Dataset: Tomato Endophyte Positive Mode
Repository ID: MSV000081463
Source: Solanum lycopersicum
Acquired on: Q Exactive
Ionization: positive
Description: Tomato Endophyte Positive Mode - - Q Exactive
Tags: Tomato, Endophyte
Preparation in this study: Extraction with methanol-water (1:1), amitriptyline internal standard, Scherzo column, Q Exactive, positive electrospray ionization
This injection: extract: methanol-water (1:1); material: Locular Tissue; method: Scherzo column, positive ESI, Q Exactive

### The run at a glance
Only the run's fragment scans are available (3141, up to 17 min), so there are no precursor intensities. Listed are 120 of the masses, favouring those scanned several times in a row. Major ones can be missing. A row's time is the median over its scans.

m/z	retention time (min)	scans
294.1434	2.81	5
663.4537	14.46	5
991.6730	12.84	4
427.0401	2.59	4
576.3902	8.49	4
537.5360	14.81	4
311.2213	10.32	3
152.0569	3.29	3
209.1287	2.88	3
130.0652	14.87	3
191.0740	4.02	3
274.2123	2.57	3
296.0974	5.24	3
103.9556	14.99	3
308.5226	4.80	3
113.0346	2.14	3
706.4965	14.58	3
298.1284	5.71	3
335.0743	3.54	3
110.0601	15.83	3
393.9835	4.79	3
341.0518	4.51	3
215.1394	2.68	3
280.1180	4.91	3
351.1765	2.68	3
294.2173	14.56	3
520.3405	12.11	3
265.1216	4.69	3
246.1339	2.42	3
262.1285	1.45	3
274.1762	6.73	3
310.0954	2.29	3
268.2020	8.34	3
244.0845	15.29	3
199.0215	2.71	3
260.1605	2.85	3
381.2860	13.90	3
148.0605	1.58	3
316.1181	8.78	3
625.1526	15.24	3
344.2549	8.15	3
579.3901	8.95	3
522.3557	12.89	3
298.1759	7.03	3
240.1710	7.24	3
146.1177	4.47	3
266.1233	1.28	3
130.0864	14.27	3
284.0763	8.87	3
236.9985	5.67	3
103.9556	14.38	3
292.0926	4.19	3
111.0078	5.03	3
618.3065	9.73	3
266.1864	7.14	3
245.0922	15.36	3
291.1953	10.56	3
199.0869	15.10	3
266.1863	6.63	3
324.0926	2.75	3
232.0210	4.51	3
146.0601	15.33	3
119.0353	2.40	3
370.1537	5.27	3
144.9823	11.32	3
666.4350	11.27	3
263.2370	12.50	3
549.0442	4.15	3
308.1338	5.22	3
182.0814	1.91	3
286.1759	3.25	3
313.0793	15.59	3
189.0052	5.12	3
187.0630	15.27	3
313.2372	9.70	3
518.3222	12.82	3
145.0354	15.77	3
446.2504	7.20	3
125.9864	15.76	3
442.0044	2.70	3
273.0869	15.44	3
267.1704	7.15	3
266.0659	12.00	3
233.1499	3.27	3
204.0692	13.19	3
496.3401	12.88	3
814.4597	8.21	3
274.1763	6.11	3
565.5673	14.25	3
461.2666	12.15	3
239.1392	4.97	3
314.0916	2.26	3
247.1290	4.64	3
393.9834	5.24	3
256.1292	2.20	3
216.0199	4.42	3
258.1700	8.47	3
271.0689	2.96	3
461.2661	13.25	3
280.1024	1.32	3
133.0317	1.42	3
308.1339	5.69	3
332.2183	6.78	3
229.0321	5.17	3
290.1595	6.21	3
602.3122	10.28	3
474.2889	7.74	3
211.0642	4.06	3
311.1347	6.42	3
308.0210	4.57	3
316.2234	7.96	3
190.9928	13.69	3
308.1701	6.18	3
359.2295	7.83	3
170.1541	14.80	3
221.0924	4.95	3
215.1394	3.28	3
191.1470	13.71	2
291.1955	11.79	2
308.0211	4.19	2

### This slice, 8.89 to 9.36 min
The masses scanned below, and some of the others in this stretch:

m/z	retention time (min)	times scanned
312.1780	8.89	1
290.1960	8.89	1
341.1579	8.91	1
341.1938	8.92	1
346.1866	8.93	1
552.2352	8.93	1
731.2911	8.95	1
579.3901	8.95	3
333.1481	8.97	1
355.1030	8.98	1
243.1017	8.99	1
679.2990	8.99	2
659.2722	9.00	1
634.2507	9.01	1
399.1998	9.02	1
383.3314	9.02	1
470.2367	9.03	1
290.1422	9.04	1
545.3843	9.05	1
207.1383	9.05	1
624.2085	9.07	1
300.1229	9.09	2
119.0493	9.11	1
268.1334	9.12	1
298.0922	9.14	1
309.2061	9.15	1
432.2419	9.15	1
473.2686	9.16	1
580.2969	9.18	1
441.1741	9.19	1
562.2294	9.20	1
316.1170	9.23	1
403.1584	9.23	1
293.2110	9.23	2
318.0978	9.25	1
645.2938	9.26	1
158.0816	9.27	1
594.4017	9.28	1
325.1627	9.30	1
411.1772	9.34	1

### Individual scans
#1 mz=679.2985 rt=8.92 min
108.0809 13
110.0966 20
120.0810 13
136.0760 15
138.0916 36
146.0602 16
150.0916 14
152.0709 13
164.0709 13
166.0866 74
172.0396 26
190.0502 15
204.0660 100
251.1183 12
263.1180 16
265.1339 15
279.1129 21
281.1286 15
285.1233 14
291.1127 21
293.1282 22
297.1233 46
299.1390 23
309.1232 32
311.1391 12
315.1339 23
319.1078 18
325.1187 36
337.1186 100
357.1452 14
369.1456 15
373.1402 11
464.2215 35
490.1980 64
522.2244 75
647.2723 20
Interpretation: [M+H]+ of C35H42N4O10; best candidate, uncertain: Hv-NCC-1, COC(=O)C1C(=O)c2c([nH]c(Cc3[nH]c(C=O)c(C)c3CCO)c2C)C1c1[nH]c(CC2NC(=O)C(C(O)CO)=C2C)c(C)c1CCC(=O)O. Confidence 0.58.
Candidates for C35H42N4O10 [M+H]+, with the chance of each:
Hv-NCC-1, COC(=O)C1C(=O)c2c([nH]c(Cc3[nH]c(C=O)c(C)c3CCO)c2C)C1c1[nH]c(CC2NC(=O)C(C(O)CO)=C2C)c(C)c1CCC(=O)O (0.58)
something else (0.42)
Peak assignments:
108.0809: C7H10N+
110.0966: C7H12N+
120.0810: C8H10N+
136.0760: C8H10NO+
138.0916: C8H12NO+
146.0602: C9H8NO+
150.0916: C9H12NO+
152.0709: C8H10NO2+
164.0709: C9H10NO2+
166.0866: C9H12NO2+
172.0396: C10H6NO2+
190.0502: C10H8NO3+
204.0660: C11H10NO3+
251.1183: C16H15N2O+
263.1180: C17H15N2O+
265.1339: C17H17N2O+
279.1129: C17H15N2O2+
281.1286: C17H17N2O2+
285.1233: C16H17N2O3+
291.1127: C18H15N2O2+
293.1282: C18H17N2O2+
297.1233: C17H17N2O3+
299.1390: C17H19N2O3+
309.1232: C18H17N2O3+
311.1391: C18H19N2O3+
315.1339: C17H19N2O4+
319.1078: C19H15N2O3+
325.1187: C18H17N2O4+
337.1186: C19H17N2O4+
357.1452: C19H21N2O5+
369.1456: C20H21N2O5+
373.1402: C19H21N2O6+
490.1980: C27H28N3O6+ (C8H15NO4 lost)
522.2244: C28H32N3O7+ (C7H11NO3 lost)
647.2723: C34H39N4O9+ (CH4O lost)

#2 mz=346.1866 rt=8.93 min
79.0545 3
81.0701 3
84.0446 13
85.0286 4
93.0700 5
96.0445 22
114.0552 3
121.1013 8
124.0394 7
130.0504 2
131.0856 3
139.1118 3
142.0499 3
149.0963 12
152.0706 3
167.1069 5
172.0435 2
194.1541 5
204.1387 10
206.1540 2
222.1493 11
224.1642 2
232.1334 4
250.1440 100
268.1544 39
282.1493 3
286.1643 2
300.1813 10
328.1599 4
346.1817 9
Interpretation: The ion is C16H28NO7+. Confidence 1.00. Likely class: Carboxylic acids and derivatives.
Peak assignments:
84.0446: C4H6NO+
85.0286: C4H5O2+
93.0700: C7H9+
96.0445: C5H6NO+
121.1013: C9H13+
124.0394: C6H6NO2+
149.0963: C10H13O+ (C6H15NO6 lost)
167.1069: C10H15O2+ (C6H13NO5 lost)
194.1541: C12H20NO+ (C4H8O6 lost)
204.1387: C13H18NO+
222.1493: C13H20NO2+ (C3H8O5 lost)
232.1334: C14H18NO2+
250.1440: C14H20NO3+
268.1544: C14H22NO4+ (C2H6O3 lost)
300.1813: C15H26NO5+ (CH2O2 lost)

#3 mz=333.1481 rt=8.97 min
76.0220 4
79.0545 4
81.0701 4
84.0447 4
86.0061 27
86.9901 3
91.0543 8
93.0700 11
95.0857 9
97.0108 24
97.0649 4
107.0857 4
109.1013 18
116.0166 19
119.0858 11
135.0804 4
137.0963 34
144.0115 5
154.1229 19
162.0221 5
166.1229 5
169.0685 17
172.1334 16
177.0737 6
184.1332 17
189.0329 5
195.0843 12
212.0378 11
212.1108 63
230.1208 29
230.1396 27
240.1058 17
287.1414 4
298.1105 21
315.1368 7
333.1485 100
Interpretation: C14H25N2O5S+; most likely C14H24N2O5S as [M+H]+. No structure assigned. Confidence 0.89. Likely class: Carboxylic acids and derivatives.
Candidates for C14H24N2O5S [M+H]+, with the chance of each:
O=C(O)CCCCCCCC1NC(C(=O)NCC(=O)O)CS1 (in silico) (0.17)
something else (0.83)
Peak assignments:
76.0220: C2H6NS+
79.0545: C6H7+
81.0701: C6H9+
84.0447: C4H6NO+
86.0061: C3H4NS+
86.9901: C3H3OS+
91.0543: C7H7+
93.0700: C7H9+
95.0857: C7H11+
97.0108: C5H5S+
97.0649: C6H9O+
107.0857: C8H11+
109.1013: C8H13+
116.0166: C4H6NOS+
119.0858: C9H11+
135.0804: C9H11O+ (C5H14N2O4S lost)
137.0963: C9H13O+ (C5H12N2O4S lost)
144.0115: C5H6NO2S+ (C9H19NO3 lost)
154.1229: C9H16NO+ (C5H9NO4S lost)
162.0221: C5H8NO3S+ (C9H17NO2 lost)
166.1229: C10H16NO+ (C4H9NO4S lost)
169.0685: C9H13OS+ (C5H12N2O4 lost)
172.1334: C9H18NO2+ (C5H7NO3S lost)
177.0737: C11H13S+
184.1332: C10H18NO2+ (C4H7NO3S lost)
189.0329: C6H9N2O3S+ (C8H16O2 lost)
195.0843: C11H15OS+ (C3H10N2O4 lost)
212.1108: C11H18NOS+ (C3H7NO4 lost)
230.1208: C11H20NO2S+ (C3H5NO3 lost)
230.1396: C11H20NO4+ (C3H5NOS lost)
240.1058: C12H18NO2S+ (C2H7NO3 lost)
298.1105: C14H20NO4S+ (H2O + NH3 lost)
315.1368: C14H23N2O4S+ (H2O lost)
333.1485: C14H25N2O5S+ (precursor)

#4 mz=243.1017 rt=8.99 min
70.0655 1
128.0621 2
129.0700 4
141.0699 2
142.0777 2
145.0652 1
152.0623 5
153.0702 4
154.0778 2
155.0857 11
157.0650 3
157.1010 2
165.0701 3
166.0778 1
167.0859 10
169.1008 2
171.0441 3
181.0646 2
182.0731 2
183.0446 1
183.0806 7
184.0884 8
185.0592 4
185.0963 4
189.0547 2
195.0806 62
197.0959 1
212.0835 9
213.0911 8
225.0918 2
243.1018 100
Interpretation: The ion is C15H15O3+. Confidence 0.99.
Peak assignments:
129.0700: C10H9+ (C5H6O3 lost)
153.0702: C12H9+ (C3H6O3 lost)
155.0857: C12H11+ (C3H4O3 lost)
157.0650: C11H9O+ (C4H6O2 lost)
165.0701: C13H9+ (C2H6O3 lost)
167.0859: C13H11+ (C2H4O3 lost)
171.0441: C11H7O2+ (C4H8O lost)
183.0806: C13H11O+ (C2H4O2 lost)
184.0884: C13H12O+•
185.0592: C12H9O2+ (C3H6O lost)
185.0963: C13H13O+ (C2H2O2 lost)
195.0806: C14H11O+ (CH4O2 lost)
212.0835: C14H12O2+•
213.0911: C14H13O2+ (CH2O lost)
243.1018: C15H15O3+ (precursor)

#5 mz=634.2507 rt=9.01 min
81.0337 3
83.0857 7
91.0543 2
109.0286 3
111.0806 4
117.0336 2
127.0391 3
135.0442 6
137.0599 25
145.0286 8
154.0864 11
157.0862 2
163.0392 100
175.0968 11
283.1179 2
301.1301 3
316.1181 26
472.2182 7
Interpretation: Ion formula probably C31H40NO13+. Confidence 0.55.
Peak assignments:
83.0857: C6H11+
111.0806: C7H11O+
135.0442: C8H7O2+
137.0599: C8H9O2+
145.0286: C9H5O2+
154.0864: C8H12NO2+
163.0392: C9H7O3+
175.0968: C8H15O4+
316.1181: C17H18NO5+
472.2182: C22H34NO10+ (C9H6O3 lost)

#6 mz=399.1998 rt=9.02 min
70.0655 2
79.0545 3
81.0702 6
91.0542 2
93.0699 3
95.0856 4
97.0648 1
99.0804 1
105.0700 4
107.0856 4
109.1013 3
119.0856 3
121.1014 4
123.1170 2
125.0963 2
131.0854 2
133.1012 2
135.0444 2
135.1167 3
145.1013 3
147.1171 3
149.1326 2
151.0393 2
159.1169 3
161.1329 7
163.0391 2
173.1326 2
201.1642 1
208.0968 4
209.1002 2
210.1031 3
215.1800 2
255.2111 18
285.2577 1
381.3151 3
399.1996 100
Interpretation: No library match. Formula: undetermined. Small ions: 173.1326 C13H17+, 161.1329 C12H17+, 159.1169 C12H15+, 149.1326 C11H17+, 147.1171 C11H15+, 145.1013 C11H13+, 135.1167 C10H15+, 133.1012 C10H13+, 131.0854 C10H11+, 125.0963 C8H13O+, 123.1170 C9H15+, 121.1014 C9H13+, 119.0856 C9H11+, 109.1013 C8H13+, 107.0856 C8H11+, 105.0700 C8H9+, 99.0804 C6H11O+, 97.0648 C6H9O+, 95.0856 C7H11+, 93.0699 C7H9+, 91.0542 C7H7+, 81.0702 C6H9+, 79.0545 C6H7+, 70.0655 C4H8N+.

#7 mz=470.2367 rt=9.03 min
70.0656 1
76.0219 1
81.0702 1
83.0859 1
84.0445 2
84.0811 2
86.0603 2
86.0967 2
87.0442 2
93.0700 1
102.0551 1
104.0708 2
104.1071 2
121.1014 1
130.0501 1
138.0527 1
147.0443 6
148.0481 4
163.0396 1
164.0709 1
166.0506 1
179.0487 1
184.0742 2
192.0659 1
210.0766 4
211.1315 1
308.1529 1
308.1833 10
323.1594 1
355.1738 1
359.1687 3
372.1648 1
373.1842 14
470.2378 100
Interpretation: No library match. Tentative formulas, best first: C21H37NNaO9+, score 0.18. Neutral losses: C6H10O5 to 308.1833. Small ions: 130.0501 C5H8NO3+, 121.1014 C9H13+, 104.1071 C5H14NO+, 104.0708 C4H10NO2+, 102.0551 C4H8NO2+, 93.0700 C7H9+, 87.0442 C4H7O2+, 86.0967 C5H12N+, 86.0603 C4H8NO+, 84.0811 C5H10N+, 84.0445 C4H6NO+, 81.0702 C6H9+, 70.0656 C4H8N+.

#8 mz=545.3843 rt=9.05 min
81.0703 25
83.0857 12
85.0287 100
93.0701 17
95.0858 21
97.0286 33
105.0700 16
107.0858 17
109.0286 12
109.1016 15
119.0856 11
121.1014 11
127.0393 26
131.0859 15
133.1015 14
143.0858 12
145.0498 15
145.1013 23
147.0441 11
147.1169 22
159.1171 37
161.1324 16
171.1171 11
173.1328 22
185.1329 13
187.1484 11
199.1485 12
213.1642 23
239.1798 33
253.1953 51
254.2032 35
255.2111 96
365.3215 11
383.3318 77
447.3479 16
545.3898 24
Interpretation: The ion is C33H53O6+. Confidence 0.97. Likely class: Steroids and steroid derivatives.
Peak assignments:
81.0703: C6H9+
83.0857: C6H11+
85.0287: C4H5O2+
93.0701: C7H9+
95.0858: C7H11+
97.0286: C5H5O2+
105.0700: C8H9+
107.0858: C8H11+
109.0286: C6H5O2+
109.1016: C8H13+
119.0856: C9H11+
121.1014: C9H13+
127.0393: C6H7O3+
131.0859: C10H11+
133.1015: C10H13+
143.0858: C11H11+
145.0498: C6H9O4+
145.1013: C11H13+
147.0441: C9H7O2+
147.1169: C11H15+
159.1171: C12H15+
161.1324: C12H17+
171.1171: C13H15+
173.1328: C13H17+
185.1329: C14H17+
187.1484: C14H19+
199.1485: C15H19+
213.1642: C16H21+
239.1798: C18H23+
253.1953: C19H25+
254.2032: C19H26+•
255.2111: C19H27+
365.3215: C27H41+ (C6H12O6 lost)
383.3318: C27H43O+ (C6H10O5 lost)
447.3479: C28H47O4+ (C5H6O2 lost)
545.3898: C33H53O6+ (precursor)

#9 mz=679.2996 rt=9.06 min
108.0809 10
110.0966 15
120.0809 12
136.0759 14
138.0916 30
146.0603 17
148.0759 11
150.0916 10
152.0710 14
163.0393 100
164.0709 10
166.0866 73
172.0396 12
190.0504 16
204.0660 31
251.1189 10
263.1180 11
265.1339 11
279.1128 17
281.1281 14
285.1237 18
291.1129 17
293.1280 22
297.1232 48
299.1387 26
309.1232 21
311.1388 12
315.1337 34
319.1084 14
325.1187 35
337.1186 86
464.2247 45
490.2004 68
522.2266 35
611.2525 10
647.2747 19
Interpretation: [M+H]+ of C35H42N4O10; best candidate, uncertain: Hv-NCC-1, COC(=O)C1C(=O)c2c([nH]c(Cc3[nH]c(C=O)c(C)c3CCO)c2C)C1c1[nH]c(CC2NC(=O)C(C(O)CO)=C2C)c(C)c1CCC(=O)O. Confidence 0.58. Likely class: Tetrapyrroles and derivatives.
Candidates for C35H42N4O10 [M+H]+, with the chance of each:
Hv-NCC-1, COC(=O)C1C(=O)c2c([nH]c(Cc3[nH]c(C=O)c(C)c3CCO)c2C)C1c1[nH]c(CC2NC(=O)C(C(O)CO)=C2C)c(C)c1CCC(=O)O (0.58)
something else (0.42)
Peak assignments:
108.0809: C7H10N+
110.0966: C7H12N+
120.0809: C8H10N+
136.0759: C8H10NO+
138.0916: C8H12NO+
146.0603: C9H8NO+
148.0759: C9H10NO+
150.0916: C9H12NO+
152.0710: C8H10NO2+
163.0393: C9H7O3+
164.0709: C9H10NO2+
166.0866: C9H12NO2+
172.0396: C10H6NO2+
190.0504: C10H8NO3+
204.0660: C11H10NO3+
251.1189: C16H15N2O+
263.1180: C17H15N2O+
265.1339: C17H17N2O+
279.1128: C17H15N2O2+
281.1281: C17H17N2O2+
285.1237: C16H17N2O3+
291.1129: C18H15N2O2+
293.1280: C18H17N2O2+
297.1232: C17H17N2O3+
299.1387: C17H19N2O3+
309.1232: C18H17N2O3+
311.1388: C18H19N2O3+
315.1337: C17H19N2O4+
319.1084: C19H15N2O3+
325.1187: C18H17N2O4+
337.1186: C19H17N2O4+
490.2004: C32H28NO4+
611.2525: C34H35N4O7+
647.2747: C34H39N4O9+ (CH4O lost)

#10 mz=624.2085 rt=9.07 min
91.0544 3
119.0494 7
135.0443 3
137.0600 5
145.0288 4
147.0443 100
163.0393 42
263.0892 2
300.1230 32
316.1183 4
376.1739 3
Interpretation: C32H34NO12+; most likely C32H33NO12 as [M+H]+. No structure assigned. Confidence 0.83.
Peak assignments:
119.0494: C8H7O+
137.0600: C8H9O2+
147.0443: C9H7O2+
163.0393: C9H7O3+
300.1230: C17H18NO4+
316.1183: C17H18NO5+

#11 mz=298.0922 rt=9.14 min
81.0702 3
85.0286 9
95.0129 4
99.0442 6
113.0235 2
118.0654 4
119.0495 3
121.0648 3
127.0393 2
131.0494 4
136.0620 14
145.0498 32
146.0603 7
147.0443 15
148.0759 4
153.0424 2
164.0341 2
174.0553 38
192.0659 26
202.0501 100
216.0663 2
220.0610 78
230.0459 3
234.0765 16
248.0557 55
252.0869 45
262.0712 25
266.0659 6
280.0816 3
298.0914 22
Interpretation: C13H16NO7+; most likely C13H15NO7 as [M+H]+. No structure assigned. Confidence 1.00.
Peak assignments:
85.0286: C4H5O2+
99.0442: C5H7O2+ (C8H9NO5 lost)
145.0498: C6H9O4+ (C7H7NO3 lost)
146.0603: C9H8NO+ (C4H8O6 lost)
147.0443: C9H7O2+ (C4H9NO5 lost)
148.0759: C9H10NO+ (C4H6O6 lost)
174.0553: C10H8NO2+ (C3H8O5 lost)
192.0659: C10H10NO3+ (C3H6O4 lost)
202.0501: C11H8NO3+
220.0610: C11H10NO4+ (C2H6O3 lost)
234.0765: C12H12NO4+ (CH2O2 + H2O lost)
248.0557: C12H10NO5+
252.0869: C12H14NO5+ (CH2O2 lost)
262.0712: C13H12NO5+ (2 H2O lost)
266.0659: C12H12NO6+ (CH4O lost)
298.0914: C13H16NO7+ (precursor)

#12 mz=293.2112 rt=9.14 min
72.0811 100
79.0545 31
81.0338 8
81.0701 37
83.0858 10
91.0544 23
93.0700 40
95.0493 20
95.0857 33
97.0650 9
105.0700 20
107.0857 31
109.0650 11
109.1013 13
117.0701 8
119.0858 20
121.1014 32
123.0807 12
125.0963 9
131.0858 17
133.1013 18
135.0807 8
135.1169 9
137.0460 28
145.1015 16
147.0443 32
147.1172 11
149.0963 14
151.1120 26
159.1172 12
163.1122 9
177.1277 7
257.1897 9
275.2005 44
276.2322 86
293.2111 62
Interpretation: The ion is C18H29O3+. Confidence 1.00.
Peak assignments:
79.0545: C6H7+
81.0338: C5H5O+
81.0701: C6H9+
83.0858: C6H11+
91.0544: C7H7+
93.0700: C7H9+
95.0493: C6H7O+ (C12H22O2 lost)
95.0857: C7H11+ (C11H18O3 lost)
97.0650: C6H9O+ (C12H20O2 lost)
105.0700: C8H9+ (C10H20O3 lost)
107.0857: C8H11+ (C10H18O3 lost)
109.0650: C7H9O+ (C11H20O2 lost)
109.1013: C8H13+ (C10H16O3 lost)
117.0701: C9H9+ (C9H20O3 lost)
119.0858: C9H11+ (C9H18O3 lost)
121.1014: C9H13+ (C9H16O3 lost)
123.0807: C8H11O+ (C10H18O2 lost)
125.0963: C8H13O+ (C10H16O2 lost)
131.0858: C10H11+ (C8H18O3 lost)
133.1013: C10H13+ (C8H16O3 lost)
135.0807: C9H11O+ (C9H18O2 lost)
135.1169: C10H15+ (C8H14O3 lost)
145.1015: C11H13+ (C7H16O3 lost)
147.0443: C9H7O2+
147.1172: C11H15+ (C7H14O3 lost)
149.0963: C10H13O+ (C8H16O2 lost)
151.1120: C10H15O+ (C8H14O2 lost)
159.1172: C12H15+ (C6H14O3 lost)
163.1122: C11H15O+ (C7H14O2 lost)
177.1277: C12H17O+ (C6H12O2 lost)
257.1897: C18H25O+ (2 H2O lost)
275.2005: C18H27O2+ (H2O lost)
293.2111: C18H29O3+ (precursor)

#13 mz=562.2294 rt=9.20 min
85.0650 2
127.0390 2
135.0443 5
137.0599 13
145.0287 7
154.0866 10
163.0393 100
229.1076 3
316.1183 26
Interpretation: C28H36NO11+; most likely C28H35NO11 as [M+H]+. No structure assigned. Confidence 0.99. Likely class: Organooxygen compounds.
Peak assignments:
135.0443: C8H7O2+
137.0599: C8H9O2+
145.0287: C9H5O2+
154.0866: C8H12NO2+
163.0393: C9H7O3+
316.1183: C17H18NO5+

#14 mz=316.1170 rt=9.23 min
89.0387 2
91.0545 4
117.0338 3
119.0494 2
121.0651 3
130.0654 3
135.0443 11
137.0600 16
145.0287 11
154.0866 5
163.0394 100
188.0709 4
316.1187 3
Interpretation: The ion is C17H18NO5+. Confidence 1.00.
Peak assignments:
91.0545: C7H7+
135.0443: C8H7O2+ (C9H11NO3 lost)
137.0600: C8H9O2+ (C9H9NO3 lost)
145.0287: C9H5O2+ (C8H13NO3 lost)
154.0866: C8H12NO2+ (C9H6O3 lost)
163.0394: C9H7O3+ (C8H11NO2 lost)
188.0709: C11H10NO2+ (C6H8O3 lost)
316.1187: C17H18NO5+ (precursor)

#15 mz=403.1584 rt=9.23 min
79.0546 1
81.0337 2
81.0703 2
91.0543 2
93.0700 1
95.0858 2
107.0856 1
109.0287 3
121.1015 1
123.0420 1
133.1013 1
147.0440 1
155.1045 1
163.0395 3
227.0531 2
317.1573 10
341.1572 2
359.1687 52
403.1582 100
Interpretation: C16H28NaO10+; most likely C16H28O10 as [M+Na]+. No structure assigned. Confidence 0.95.
Peak assignments:
81.0703: C6H9+
109.0287: C6H5O2+
163.0395: C9H7O3+
317.1573: C13H26NaO7+ (C3H2O3 lost)
359.1687: C15H28NaO8+ (CO2 lost)
403.1582: C16H28NaO10+ (precursor)

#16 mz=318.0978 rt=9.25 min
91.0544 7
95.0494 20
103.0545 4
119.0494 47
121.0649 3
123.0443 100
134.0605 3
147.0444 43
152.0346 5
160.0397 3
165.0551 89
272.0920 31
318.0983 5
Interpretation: C16H16NO6+; most likely C16H15NO6 as [M+H]+. No structure assigned. Confidence 1.00. Likely class: Carboxylic acids and derivatives.
Peak assignments:
91.0544: C7H7+
95.0494: C6H7O+
119.0494: C8H7O+ (C8H9NO5 lost)
123.0443: C7H7O2+ (C9H9NO4 lost)
147.0444: C9H7O2+ (C7H9NO4 lost)
152.0346: C7H6NO3+ (C9H10O3 lost)
165.0551: C9H9O3+ (C7H7NO3 lost)
272.0920: C15H14NO4+ (CH2O2 lost)
318.0983: C16H16NO6+ (precursor)

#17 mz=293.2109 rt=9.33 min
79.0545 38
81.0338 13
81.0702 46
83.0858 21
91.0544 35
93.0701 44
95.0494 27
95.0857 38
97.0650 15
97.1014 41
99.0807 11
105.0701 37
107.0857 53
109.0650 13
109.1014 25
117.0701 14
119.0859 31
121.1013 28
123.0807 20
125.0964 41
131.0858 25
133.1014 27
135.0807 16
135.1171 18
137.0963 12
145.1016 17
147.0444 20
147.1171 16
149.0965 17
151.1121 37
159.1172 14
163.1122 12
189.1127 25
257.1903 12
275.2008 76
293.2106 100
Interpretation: The ion is C18H29O3+. Confidence 1.00. Likely class: Fatty Acyls.
Peak assignments:
79.0545: C6H7+
81.0338: C5H5O+
81.0702: C6H9+
83.0858: C6H11+
91.0544: C7H7+
93.0701: C7H9+
95.0494: C6H7O+ (C12H22O2 lost)
95.0857: C7H11+ (C11H18O3 lost)
97.0650: C6H9O+ (C12H20O2 lost)
97.1014: C7H13+ (C11H16O3 lost)
99.0807: C6H11O+ (C12H18O2 lost)
105.0701: C8H9+ (C10H20O3 lost)
107.0857: C8H11+ (C10H18O3 lost)
109.0650: C7H9O+ (C11H20O2 lost)
109.1014: C8H13+ (C10H16O3 lost)
117.0701: C9H9+ (C9H20O3 lost)
119.0859: C9H11+ (C9H18O3 lost)
121.1013: C9H13+ (C9H16O3 lost)
123.0807: C8H11O+ (C10H18O2 lost)
125.0964: C8H13O+ (C10H16O2 lost)
131.0858: C10H11+ (C8H18O3 lost)
133.1014: C10H13+ (C8H16O3 lost)
135.0807: C9H11O+ (C9H18O2 lost)
135.1171: C10H15+ (C8H14O3 lost)
137.0963: C9H13O+ (C9H16O2 lost)
145.1016: C11H13+ (C7H16O3 lost)
147.0444: C9H7O2+
147.1171: C11H15+ (C7H14O3 lost)
149.0965: C10H13O+ (C8H16O2 lost)
151.1121: C10H15O+ (C8H14O2 lost)
159.1172: C12H15+ (C6H14O3 lost)
163.1122: C11H15O+ (C7H14O2 lost)
257.1903: C18H25O+ (2 H2O lost)
275.2008: C18H27O2+ (H2O lost)
293.2106: C18H29O3+ (precursor)

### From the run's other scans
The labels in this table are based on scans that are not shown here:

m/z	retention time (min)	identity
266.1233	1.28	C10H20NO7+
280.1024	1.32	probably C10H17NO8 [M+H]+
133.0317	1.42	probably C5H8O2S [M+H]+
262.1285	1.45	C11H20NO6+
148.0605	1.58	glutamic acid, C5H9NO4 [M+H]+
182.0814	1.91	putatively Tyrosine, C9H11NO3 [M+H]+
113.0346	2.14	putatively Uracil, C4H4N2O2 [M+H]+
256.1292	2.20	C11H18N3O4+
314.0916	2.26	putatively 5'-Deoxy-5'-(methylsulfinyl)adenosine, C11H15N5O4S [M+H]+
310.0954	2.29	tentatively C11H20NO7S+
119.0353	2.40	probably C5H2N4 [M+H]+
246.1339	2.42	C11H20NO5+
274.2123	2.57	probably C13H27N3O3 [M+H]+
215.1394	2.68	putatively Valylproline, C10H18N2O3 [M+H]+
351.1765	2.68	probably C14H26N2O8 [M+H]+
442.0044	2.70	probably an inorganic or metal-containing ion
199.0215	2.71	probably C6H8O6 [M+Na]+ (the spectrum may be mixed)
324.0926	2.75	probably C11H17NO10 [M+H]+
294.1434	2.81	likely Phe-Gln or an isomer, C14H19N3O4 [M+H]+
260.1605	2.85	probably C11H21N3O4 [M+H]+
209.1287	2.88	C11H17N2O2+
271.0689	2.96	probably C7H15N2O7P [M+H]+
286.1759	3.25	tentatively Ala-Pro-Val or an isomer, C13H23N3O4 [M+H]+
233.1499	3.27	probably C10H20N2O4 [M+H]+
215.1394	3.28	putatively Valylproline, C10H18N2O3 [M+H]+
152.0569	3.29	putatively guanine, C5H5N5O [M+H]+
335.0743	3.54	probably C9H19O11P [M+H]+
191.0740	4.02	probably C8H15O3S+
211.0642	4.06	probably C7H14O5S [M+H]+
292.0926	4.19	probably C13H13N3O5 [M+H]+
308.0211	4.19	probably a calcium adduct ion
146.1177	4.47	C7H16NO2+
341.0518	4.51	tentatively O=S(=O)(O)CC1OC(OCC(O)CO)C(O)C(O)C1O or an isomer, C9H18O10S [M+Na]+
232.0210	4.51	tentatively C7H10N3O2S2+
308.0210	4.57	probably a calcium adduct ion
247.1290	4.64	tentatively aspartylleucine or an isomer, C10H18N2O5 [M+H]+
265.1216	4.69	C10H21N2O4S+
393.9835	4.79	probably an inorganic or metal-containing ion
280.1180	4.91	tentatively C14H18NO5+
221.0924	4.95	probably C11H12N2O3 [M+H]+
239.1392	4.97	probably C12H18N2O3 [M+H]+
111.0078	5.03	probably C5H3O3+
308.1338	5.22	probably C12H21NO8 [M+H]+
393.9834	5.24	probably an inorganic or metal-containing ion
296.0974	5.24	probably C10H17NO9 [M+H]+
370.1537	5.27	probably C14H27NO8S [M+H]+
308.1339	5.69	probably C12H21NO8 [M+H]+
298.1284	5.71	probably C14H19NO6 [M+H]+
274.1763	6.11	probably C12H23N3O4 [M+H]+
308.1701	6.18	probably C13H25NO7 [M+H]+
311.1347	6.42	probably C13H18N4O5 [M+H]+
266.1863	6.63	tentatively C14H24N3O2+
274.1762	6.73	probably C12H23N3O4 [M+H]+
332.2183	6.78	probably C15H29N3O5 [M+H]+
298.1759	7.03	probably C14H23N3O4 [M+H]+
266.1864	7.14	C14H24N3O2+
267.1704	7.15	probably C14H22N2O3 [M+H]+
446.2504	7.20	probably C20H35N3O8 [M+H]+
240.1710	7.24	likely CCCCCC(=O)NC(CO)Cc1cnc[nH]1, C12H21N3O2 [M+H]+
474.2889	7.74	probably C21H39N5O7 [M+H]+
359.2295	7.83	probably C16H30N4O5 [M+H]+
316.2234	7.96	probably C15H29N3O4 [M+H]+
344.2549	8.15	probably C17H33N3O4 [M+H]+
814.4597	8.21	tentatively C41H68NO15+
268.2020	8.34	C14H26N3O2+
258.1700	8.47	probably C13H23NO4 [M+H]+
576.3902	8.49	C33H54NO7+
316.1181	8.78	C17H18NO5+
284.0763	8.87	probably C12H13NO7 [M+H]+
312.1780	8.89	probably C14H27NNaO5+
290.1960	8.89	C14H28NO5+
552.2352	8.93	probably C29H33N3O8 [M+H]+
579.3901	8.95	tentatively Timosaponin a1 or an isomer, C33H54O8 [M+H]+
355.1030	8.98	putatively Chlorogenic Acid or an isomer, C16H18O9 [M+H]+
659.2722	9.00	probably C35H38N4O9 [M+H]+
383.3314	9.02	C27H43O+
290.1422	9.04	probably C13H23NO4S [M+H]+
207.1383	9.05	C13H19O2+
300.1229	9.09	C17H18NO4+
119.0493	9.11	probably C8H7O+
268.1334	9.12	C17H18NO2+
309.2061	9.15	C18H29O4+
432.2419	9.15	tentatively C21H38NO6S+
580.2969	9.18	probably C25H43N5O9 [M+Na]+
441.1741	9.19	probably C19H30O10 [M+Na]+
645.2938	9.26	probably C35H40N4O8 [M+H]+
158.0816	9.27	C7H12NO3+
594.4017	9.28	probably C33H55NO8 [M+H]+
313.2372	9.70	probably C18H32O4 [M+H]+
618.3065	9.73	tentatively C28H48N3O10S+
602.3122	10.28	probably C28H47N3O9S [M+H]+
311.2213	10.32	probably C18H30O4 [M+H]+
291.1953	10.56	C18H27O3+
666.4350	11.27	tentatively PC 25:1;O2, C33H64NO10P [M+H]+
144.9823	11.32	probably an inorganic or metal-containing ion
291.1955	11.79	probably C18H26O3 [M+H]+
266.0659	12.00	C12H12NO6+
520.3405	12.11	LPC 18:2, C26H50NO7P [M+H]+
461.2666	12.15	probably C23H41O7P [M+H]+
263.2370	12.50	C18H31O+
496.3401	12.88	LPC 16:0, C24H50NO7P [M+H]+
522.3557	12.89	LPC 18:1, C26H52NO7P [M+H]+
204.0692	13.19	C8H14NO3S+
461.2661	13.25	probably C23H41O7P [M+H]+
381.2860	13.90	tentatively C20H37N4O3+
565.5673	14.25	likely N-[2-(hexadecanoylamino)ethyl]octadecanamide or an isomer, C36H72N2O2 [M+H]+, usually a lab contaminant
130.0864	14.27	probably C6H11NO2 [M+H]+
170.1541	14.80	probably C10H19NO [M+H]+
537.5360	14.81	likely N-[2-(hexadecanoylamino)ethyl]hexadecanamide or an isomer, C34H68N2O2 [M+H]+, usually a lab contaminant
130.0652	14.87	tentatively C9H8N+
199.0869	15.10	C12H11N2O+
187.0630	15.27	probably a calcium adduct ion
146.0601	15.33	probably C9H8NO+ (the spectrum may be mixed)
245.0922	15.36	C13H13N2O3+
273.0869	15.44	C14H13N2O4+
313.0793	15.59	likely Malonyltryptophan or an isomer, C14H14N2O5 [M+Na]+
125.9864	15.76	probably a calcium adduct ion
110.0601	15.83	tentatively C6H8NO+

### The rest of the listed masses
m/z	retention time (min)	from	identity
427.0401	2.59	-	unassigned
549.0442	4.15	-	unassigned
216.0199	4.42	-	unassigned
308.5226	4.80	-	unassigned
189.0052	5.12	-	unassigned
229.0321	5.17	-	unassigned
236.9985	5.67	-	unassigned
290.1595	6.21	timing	probably [M+H-H2O]+ of the molecule that gives 308.1701 (C13H25NO7)
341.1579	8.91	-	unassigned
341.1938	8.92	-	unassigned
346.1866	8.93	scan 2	C16H28NO7+
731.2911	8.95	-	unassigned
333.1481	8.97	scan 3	probably C14H24N2O5S [M+H]+
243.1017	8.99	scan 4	C15H15O3+
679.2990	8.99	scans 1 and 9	tentatively Hv-NCC-1, C35H42N4O10 [M+H]+
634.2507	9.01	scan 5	tentatively C31H40NO13+
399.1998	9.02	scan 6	unassigned
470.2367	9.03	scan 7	unassigned
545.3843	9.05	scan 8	C33H53O6+
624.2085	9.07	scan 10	probably C32H33NO12 [M+H]+
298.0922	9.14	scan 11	probably C13H15NO7 [M+H]+
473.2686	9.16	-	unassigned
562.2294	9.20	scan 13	probably C28H35NO11 [M+H]+
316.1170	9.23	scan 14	C17H18NO5+
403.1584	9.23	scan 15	probably C16H28O10 [M+Na]+
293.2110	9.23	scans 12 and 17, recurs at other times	C18H29O3+ (perhaps background, or a peak's tail)
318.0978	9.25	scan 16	probably C16H15NO6 [M+H]+
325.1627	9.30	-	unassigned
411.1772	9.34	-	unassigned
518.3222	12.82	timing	probably [M+Na]+ of the molecule that gives 496.3401 (LPC 16:0)
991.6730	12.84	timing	probably [2M+H]+ of the molecule that gives 496.3401 (LPC 16:0)
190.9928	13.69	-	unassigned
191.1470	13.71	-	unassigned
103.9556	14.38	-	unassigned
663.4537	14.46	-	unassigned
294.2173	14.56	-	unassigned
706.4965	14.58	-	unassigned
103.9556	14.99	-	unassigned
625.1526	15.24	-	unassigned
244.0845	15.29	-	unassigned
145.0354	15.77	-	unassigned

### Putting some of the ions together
- At 6.18 min, 2 masses probably come from one molecule, C13H25NO7: 308.1701 [M+H]+ and 290.1595 [M+H-H2O]+.
- At 12.88 min, 3 masses probably come from one molecule, LPC 16:0 (C24H50NO7P): 496.3401 [M+H]+, 518.3222 [M+Na]+ and 991.6730 [2M+H]+.